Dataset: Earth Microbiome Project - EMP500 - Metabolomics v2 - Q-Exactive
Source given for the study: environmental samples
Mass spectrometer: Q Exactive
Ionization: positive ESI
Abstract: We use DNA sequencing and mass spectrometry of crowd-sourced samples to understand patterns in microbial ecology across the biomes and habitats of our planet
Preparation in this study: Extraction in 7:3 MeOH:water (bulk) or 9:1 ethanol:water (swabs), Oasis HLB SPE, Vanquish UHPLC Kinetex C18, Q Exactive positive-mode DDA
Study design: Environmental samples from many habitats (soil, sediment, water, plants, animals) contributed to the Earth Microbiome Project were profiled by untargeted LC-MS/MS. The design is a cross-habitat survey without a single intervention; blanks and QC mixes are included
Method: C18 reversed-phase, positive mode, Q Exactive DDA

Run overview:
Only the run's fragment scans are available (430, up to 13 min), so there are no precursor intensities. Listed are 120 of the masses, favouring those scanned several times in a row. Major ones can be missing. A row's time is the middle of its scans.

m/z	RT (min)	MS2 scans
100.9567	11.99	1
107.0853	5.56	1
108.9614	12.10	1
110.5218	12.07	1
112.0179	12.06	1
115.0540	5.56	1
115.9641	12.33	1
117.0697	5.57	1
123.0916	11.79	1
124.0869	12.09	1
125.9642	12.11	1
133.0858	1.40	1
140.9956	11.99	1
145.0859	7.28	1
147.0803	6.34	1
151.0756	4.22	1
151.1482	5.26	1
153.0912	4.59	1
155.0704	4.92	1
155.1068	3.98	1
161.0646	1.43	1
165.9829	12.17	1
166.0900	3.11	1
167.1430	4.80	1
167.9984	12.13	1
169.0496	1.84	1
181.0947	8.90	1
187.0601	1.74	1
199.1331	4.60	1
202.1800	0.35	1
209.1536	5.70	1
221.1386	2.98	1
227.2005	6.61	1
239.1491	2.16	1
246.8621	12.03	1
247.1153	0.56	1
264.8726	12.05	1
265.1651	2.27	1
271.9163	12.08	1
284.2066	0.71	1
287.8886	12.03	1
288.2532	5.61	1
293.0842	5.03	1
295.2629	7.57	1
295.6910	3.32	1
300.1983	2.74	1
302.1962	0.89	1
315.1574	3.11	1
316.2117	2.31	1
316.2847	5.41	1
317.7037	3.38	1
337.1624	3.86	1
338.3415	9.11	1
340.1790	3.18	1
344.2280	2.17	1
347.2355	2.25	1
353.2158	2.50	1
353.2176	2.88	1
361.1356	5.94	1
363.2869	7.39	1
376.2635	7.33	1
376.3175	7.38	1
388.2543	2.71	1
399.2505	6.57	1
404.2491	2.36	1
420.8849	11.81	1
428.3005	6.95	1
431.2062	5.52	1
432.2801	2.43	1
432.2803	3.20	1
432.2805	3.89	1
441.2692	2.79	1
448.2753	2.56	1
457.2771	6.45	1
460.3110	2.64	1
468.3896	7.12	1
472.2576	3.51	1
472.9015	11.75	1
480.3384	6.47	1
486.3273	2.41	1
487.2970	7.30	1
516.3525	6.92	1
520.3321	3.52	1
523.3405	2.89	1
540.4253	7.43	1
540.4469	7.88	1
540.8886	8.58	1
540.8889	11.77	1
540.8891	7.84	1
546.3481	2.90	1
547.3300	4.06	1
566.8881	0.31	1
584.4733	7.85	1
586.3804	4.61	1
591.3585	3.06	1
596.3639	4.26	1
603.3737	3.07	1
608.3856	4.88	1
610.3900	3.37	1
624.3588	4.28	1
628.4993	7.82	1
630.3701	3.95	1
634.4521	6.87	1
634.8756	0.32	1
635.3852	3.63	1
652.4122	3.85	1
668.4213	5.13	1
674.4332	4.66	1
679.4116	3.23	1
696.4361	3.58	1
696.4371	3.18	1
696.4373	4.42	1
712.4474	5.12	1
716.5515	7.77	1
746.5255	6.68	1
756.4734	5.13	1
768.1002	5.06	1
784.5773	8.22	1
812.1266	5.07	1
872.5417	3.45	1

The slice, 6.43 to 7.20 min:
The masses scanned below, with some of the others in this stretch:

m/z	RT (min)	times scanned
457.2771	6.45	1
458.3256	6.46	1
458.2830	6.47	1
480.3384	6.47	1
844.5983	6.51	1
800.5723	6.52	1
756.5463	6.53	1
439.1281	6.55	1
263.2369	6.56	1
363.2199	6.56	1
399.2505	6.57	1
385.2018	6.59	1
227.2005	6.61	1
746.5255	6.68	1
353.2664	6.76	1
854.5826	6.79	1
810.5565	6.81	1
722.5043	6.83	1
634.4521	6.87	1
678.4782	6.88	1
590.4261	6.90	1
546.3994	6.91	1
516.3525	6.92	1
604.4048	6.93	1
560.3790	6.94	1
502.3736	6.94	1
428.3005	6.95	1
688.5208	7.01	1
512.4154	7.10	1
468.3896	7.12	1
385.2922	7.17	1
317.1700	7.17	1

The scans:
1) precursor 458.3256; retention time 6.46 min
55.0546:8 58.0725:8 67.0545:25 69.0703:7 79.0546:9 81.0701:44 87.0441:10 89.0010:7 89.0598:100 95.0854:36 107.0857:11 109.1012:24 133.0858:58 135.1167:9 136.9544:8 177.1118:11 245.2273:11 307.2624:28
Composition C28H44NO4+; not identified further. A better scan would help confirm this.
Annotated peaks: m/z 55.0546 C4H7+; m/z 67.0545 C5H7+; m/z 69.0703 C5H9+; m/z 79.0546 C6H7+; m/z 81.0701 C6H9+; m/z 87.0441 C4H7O2+; m/z 95.0854 C7H11+; m/z 107.0857 C8H11+; m/z 109.1012 C8H13+; m/z 135.1167 C10H15+; m/z 245.2273 C18H29+; m/z 307.2624 C20H35O2+ loss of C8H9NO2

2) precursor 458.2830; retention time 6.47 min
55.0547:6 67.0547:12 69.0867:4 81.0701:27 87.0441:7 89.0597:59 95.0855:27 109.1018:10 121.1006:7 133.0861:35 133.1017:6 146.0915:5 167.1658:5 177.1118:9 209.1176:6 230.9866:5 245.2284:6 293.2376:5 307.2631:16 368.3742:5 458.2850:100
Low-mass fragments fit 109.1018 C8H13+, 95.0855 C7H11+, 89.0597 C4H9O2+, 87.0441 C4H7O2+, 81.0701 C6H9+, 67.0547 C5H7+, 55.0547 C4H7+. Commonly read as 89.0597 (polyethylene glycol unit), though other structures fit.

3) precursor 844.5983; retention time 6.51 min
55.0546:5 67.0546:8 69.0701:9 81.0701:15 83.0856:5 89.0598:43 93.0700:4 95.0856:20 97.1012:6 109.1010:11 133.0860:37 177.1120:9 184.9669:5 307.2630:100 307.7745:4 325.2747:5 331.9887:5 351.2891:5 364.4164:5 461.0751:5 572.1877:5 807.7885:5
Low-mass fragments fit 109.1010 C8H13+, 97.1012 C7H13+, 95.0856 C7H11+, 89.0598 C4H9O2+, 83.0856 C6H11+, 81.0701 C6H9+, 69.0701 C5H9+, 67.0546 C5H7+, 55.0546 C4H7+. Commonly read as 89.0598 (polyethylene glycol unit), though other structures fit.

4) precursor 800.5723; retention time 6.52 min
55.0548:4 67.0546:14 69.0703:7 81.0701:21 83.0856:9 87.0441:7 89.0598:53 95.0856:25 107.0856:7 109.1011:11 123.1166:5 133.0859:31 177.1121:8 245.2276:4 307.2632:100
Tentative composition C40H82NO14+.
Annotated peaks: m/z 55.0548 C4H7+; m/z 67.0546 C5H7+; m/z 69.0703 C5H9+; m/z 81.0701 C6H9+; m/z 83.0856 C6H11+; m/z 87.0441 C4H7O2+; m/z 89.0598 C4H9O2+; m/z 95.0856 C7H11+; m/z 107.0856 C8H11+; m/z 109.1011 C8H13+; m/z 123.1166 C9H15+; m/z 177.1121 C8H17O4+; m/z 307.2632 C20H35O2+
Ranked candidates for C40H78O14 [M+NH4]+: CCCCCCC(O)CC=CCCCCCCCC(=O)OCCOCCOCCOCCOCCOCCOCCOCCOCCOCCOCCO (in silico) 0.19; other 0.81

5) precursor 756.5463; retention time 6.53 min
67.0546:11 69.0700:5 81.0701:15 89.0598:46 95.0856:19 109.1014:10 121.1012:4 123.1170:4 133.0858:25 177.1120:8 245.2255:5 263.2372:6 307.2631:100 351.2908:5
Formula candidates: C38H78NO13+ 0.60. If C38H78NO13+: fragments: 307.2631 C20H35O2+, 263.2372 C18H31O+, 245.2255 C18H29+, 177.1120 C8H17O4+, 123.1170 C9H15+, 121.1012 C9H13+, 109.1014 C8H13+, 95.0856 C7H11+, 89.0598 C4H9O2+, 81.0701 C6H9+, 69.0700 C5H9+, 67.0546 C5H7+.

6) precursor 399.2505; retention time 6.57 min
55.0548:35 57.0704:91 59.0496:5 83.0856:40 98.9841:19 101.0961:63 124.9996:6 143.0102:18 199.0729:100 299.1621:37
Best structure, with high confidence: Tri(butoxyethyl)phosphate, CCCCOCCOP(=O)(OCCOCCCC)OCCOCCCC (C18H39O7P, [M+H]+).
Annotated peaks: m/z 55.0548 C4H7+; m/z 57.0704 C4H9+; m/z 59.0496 C3H7O+; m/z 83.0856 C6H11+; m/z 98.9841 H4O4P+; m/z 101.0961 C6H13O+; m/z 124.9996 C2H6O4P+; m/z 143.0102 C2H8O5P+; m/z 199.0729 C6H16O5P+; m/z 299.1621 C12H28O6P+ loss of C6H12O
Ranked candidates for C18H39O7P [M+H]+: Tri(butoxyethyl)phosphate, CCCCOCCOP(=O)(OCCOCCCC)OCCOCCCC 0.97; other 0.03

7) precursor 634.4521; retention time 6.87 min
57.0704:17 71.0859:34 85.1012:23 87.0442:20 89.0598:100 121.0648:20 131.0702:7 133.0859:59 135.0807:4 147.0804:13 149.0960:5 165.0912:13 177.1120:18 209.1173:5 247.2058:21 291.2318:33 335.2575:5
Putatively Nonoxynol-9 (C33H60O10, [M+NH4]+): O(CCOCCO)CCOCCOCCOCCOCCOCCOCCOc1ccc(CCCCCCCCC)cc1.
Annotated peaks: m/z 57.0704 C4H9+; m/z 71.0859 C5H11+; m/z 85.1012 C6H13+; m/z 87.0442 C4H7O2+; m/z 89.0598 C4H9O2+; m/z 121.0648 C8H9O+; m/z 131.0702 C6H11O3+; m/z 135.0807 C9H11O+; m/z 147.0804 C10H11O+; m/z 149.0960 C10H13O+; m/z 165.0912 C10H13O2+; m/z 177.1120 C8H17O4+; m/z 209.1173 C12H17O3+; m/z 247.2058 C17H27O+; m/z 291.2318 C19H31O2+; m/z 335.2575 C21H35O3+

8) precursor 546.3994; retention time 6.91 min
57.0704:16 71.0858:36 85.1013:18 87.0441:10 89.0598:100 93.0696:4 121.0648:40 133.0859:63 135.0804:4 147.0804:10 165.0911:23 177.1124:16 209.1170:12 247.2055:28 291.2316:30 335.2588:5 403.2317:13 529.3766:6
Tentatively CCCCCCCCCc1ccc(OCCOCCOCCOCCOCCOCCOCCO)cc1 or a related isomer (C29H52O8, [M+NH4]+).
Annotated peaks: m/z 57.0704 C4H9+; m/z 71.0858 C5H11+; m/z 85.1013 C6H13+; m/z 87.0441 C4H7O2+; m/z 93.0696 C7H9+; m/z 121.0648 C8H9O+; m/z 135.0804 C9H11O+; m/z 147.0804 C10H11O+; m/z 165.0911 C10H13O2+; m/z 209.1170 C12H17O3+; m/z 247.2055 C17H27O+; m/z 291.2316 C19H31O2+; m/z 403.2317 C20H35O8+ loss of C9H21N
Ranked candidates for C29H52O8 [M+NH4]+: CCCCCCCCCc1ccc(OCCOCCOCCOCCOCCOCCOCCO)cc1 0.22; CCCCCCC(C)(C)c1ccc(OCCOCCOCCOCCOCCOCCOCCO)cc1 0.18; other 0.60

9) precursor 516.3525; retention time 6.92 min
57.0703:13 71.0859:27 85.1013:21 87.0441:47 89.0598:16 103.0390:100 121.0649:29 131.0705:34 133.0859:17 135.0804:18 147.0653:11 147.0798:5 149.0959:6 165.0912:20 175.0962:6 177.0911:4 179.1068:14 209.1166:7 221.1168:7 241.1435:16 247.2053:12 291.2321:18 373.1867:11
Tentatively CCCCCCCCCc1ccc(OCCOCCOCCOCCOCCOCC(=O)O)cc1 or a related isomer (C27H46O8, [M+NH4]+).
Annotated peaks: m/z 57.0703 C4H9+; m/z 71.0859 C5H11+; m/z 85.1013 C6H13+; m/z 87.0441 C4H7O2+; m/z 103.0390 C4H7O3+; m/z 121.0649 C8H9O+; m/z 131.0705 C6H11O3+; m/z 135.0804 C9H11O+; m/z 147.0653 C6H11O4+; m/z 147.0798 C10H11O+; m/z 149.0959 C10H13O+; m/z 165.0912 C10H13O2+; m/z 175.0962 C8H15O4+; m/z 177.0911 C11H13O2+; m/z 179.1068 C11H15O2+; m/z 209.1166 C12H17O3+; m/z 221.1168 C13H17O3+; m/z 241.1435 C13H21O4+; m/z 247.2053 C17H27O+; m/z 291.2321 C19H31O2+; m/z 373.1867 C18H29O8+ loss of C9H21N
Ranked candidates for C27H46O8 [M+NH4]+: CCCCCCCCCc1ccc(OCCOCCOCCOCCOCCOCC(=O)O)cc1 0.42; CCC(C)CCC(CC)c1ccc(OCCOCCOCCOCCOCCOCC(=O)O)cc1 0.08; other 0.50

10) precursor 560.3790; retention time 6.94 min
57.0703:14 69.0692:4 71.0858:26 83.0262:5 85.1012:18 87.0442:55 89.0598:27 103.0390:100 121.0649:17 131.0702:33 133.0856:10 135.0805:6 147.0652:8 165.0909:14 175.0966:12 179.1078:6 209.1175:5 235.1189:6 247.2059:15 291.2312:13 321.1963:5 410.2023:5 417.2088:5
Tentatively CCCCCCCCCc1ccc(OCCOCCOCCOCCOCCOCCOCC(=O)O)cc1 or a related isomer (C29H50O9, [M+NH4]+).
Annotated peaks: m/z 57.0703 C4H9+; m/z 69.0692 C5H9+; m/z 71.0858 C5H11+; m/z 85.1012 C6H13+; m/z 87.0442 C4H7O2+; m/z 89.0598 C4H9O2+; m/z 103.0390 C4H7O3+; m/z 121.0649 C8H9O+; m/z 131.0702 C6H11O3+; m/z 135.0805 C9H11O+; m/z 147.0652 C6H11O4+; m/z 165.0909 C10H13O2+; m/z 175.0966 C8H15O4+; m/z 209.1175 C12H17O3+; m/z 247.2059 C17H27O+; m/z 291.2312 C19H31O2+
Ranked candidates for C29H50O9 [M+NH4]+: CCCCCCCCCc1ccc(OCCOCCOCCOCCOCCOCCOCC(=O)O)cc1 0.36; CCC(C)CCC(CC)c1ccc(OCCOCCOCCOCCOCCOCCOCC(=O)O)cc1 0.08; other 0.56

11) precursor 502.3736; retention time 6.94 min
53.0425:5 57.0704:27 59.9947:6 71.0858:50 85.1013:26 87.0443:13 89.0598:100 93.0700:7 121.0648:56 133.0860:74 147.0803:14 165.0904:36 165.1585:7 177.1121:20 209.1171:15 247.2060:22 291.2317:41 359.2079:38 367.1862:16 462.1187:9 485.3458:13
Likely formula C27H48O7 ([M+NH4]+, ion C27H52NO7+).
Annotated peaks: m/z 57.0704 C4H9+; m/z 71.0858 C5H11+; m/z 85.1013 C6H13+; m/z 87.0443 C4H7O2+; m/z 93.0700 C7H9+; m/z 121.0648 C8H9O+; m/z 147.0803 C10H11O+; m/z 165.0904 C10H13O2+; m/z 209.1171 C12H17O3+; m/z 247.2060 C17H27O+; m/z 485.3458 C27H49O7+ loss of NH3
Ranked candidates for C27H48O7 [M+NH4]+: CCCCCCC(C)(C)c1ccc(OCCOCCOCCOCCOCCOCCO)cc1 0.21; CCCCCCCCCc1ccc(OCCOCCOCCOCCOCCOCCO)cc1 0.14; other 0.65

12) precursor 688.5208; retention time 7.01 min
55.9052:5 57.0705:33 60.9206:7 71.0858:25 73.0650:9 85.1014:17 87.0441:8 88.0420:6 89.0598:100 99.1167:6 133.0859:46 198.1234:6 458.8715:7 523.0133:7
Tentatively CCCCCCCCCCCCOCCOCCOCCOCCOCCOCCOCCOCCOCCOCCOCCO or a related isomer (C34H70O12, [M+NH4]+).
Annotated peaks: m/z 57.0705 C4H9+; m/z 71.0858 C5H11+; m/z 73.0650 C4H9O+; m/z 85.1014 C6H13+; m/z 87.0441 C4H7O2+; m/z 89.0598 C4H9O2+; m/z 99.1167 C7H15+

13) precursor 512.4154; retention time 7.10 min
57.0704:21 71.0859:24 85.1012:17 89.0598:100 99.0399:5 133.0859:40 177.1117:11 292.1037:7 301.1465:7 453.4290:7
Tentatively Dodecylheptaglycol, CCCCCCCCCCCCOCCOCCOCCOCCOCCOCCOCCO or a related isomer (C26H54O8, [M+NH4]+). Likely class: Organooxygen compounds.
Annotated peaks: m/z 57.0704 C4H9+; m/z 71.0859 C5H11+; m/z 85.1012 C6H13+; m/z 89.0598 C4H9O2+; m/z 177.1117 C8H17O4+

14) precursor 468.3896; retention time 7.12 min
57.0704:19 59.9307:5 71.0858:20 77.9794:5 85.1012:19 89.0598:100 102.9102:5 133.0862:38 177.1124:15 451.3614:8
Tentatively Hexaethylene glycol monododecyl ether, CCCCCCCCCCCCOCCOCCOCCOCCOCCOCCO or a related isomer (C24H50O7, [M+NH4]+).
Annotated peaks: m/z 57.0704 C4H9+; m/z 71.0858 C5H11+; m/z 85.1012 C6H13+

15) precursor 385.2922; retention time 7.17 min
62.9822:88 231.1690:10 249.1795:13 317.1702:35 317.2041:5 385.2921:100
Composition C20H42NaO5+; not identified further. Another ion of the same compound would help confirm this. Some main peaks are unassigned, so the spectrum may be mixed.

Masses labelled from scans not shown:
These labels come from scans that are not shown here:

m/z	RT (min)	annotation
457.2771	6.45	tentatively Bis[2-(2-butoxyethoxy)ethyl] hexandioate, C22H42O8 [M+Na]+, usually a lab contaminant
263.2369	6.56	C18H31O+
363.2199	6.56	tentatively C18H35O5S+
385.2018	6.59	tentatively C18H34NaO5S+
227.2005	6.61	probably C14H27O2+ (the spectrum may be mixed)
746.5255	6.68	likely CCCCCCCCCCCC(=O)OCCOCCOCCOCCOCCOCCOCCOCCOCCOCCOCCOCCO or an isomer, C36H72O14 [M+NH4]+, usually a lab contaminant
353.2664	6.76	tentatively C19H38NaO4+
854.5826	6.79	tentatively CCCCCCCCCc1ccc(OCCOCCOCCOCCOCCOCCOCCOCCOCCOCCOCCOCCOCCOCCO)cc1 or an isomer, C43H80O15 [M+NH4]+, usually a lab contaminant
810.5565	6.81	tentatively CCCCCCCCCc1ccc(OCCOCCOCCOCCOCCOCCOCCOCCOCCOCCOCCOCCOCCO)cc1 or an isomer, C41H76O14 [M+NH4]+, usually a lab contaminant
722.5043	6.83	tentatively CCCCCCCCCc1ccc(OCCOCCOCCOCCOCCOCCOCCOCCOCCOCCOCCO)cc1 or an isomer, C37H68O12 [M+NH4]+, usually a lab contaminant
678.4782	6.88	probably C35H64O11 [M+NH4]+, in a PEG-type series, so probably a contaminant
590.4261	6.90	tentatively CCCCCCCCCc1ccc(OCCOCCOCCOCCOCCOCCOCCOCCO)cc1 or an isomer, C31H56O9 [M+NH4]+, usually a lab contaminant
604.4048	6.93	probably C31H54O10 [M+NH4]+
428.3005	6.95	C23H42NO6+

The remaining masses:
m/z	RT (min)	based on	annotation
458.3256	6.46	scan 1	probably C28H44NO4+
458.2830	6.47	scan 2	unknown
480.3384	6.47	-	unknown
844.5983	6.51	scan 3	unknown
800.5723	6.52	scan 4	tentatively C40H82NO14+
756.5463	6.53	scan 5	unknown
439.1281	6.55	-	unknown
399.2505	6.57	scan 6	Tri(butoxyethyl)phosphate, C18H39O7P [M+H]+, usually a lab contaminant
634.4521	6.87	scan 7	putatively Nonoxynol-9, C33H60O10 [M+NH4]+, usually a lab contaminant
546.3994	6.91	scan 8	tentatively CCCCCCCCCc1ccc(OCCOCCOCCOCCOCCOCCOCCO)cc1 or an isomer, C29H52O8 [M+NH4]+, usually a lab contaminant
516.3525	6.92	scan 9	tentatively CCCCCCCCCc1ccc(OCCOCCOCCOCCOCCOCC(=O)O)cc1 or an isomer, C27H46O8 [M+NH4]+, usually a lab contaminant
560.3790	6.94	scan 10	tentatively CCCCCCCCCc1ccc(OCCOCCOCCOCCOCCOCCOCC(=O)O)cc1 or an isomer, C29H50O9 [M+NH4]+, usually a lab contaminant
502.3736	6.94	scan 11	probably C27H48O7 [M+NH4]+, in a PEG-type series, so probably a contaminant
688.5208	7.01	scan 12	tentatively CCCCCCCCCCCCOCCOCCOCCOCCOCCOCCOCCOCCOCCOCCOCCO or an isomer, C34H70O12 [M+NH4]+, usually a lab contaminant
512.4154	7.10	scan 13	tentatively Dodecylheptaglycol or an isomer, C26H54O8 [M+NH4]+, usually a lab contaminant
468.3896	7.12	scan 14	tentatively Hexaethylene glycol monododecyl ether or an isomer, C24H50O7 [M+NH4]+, usually a lab contaminant
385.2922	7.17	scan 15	probably C20H42NaO5+ (the spectrum may be mixed)
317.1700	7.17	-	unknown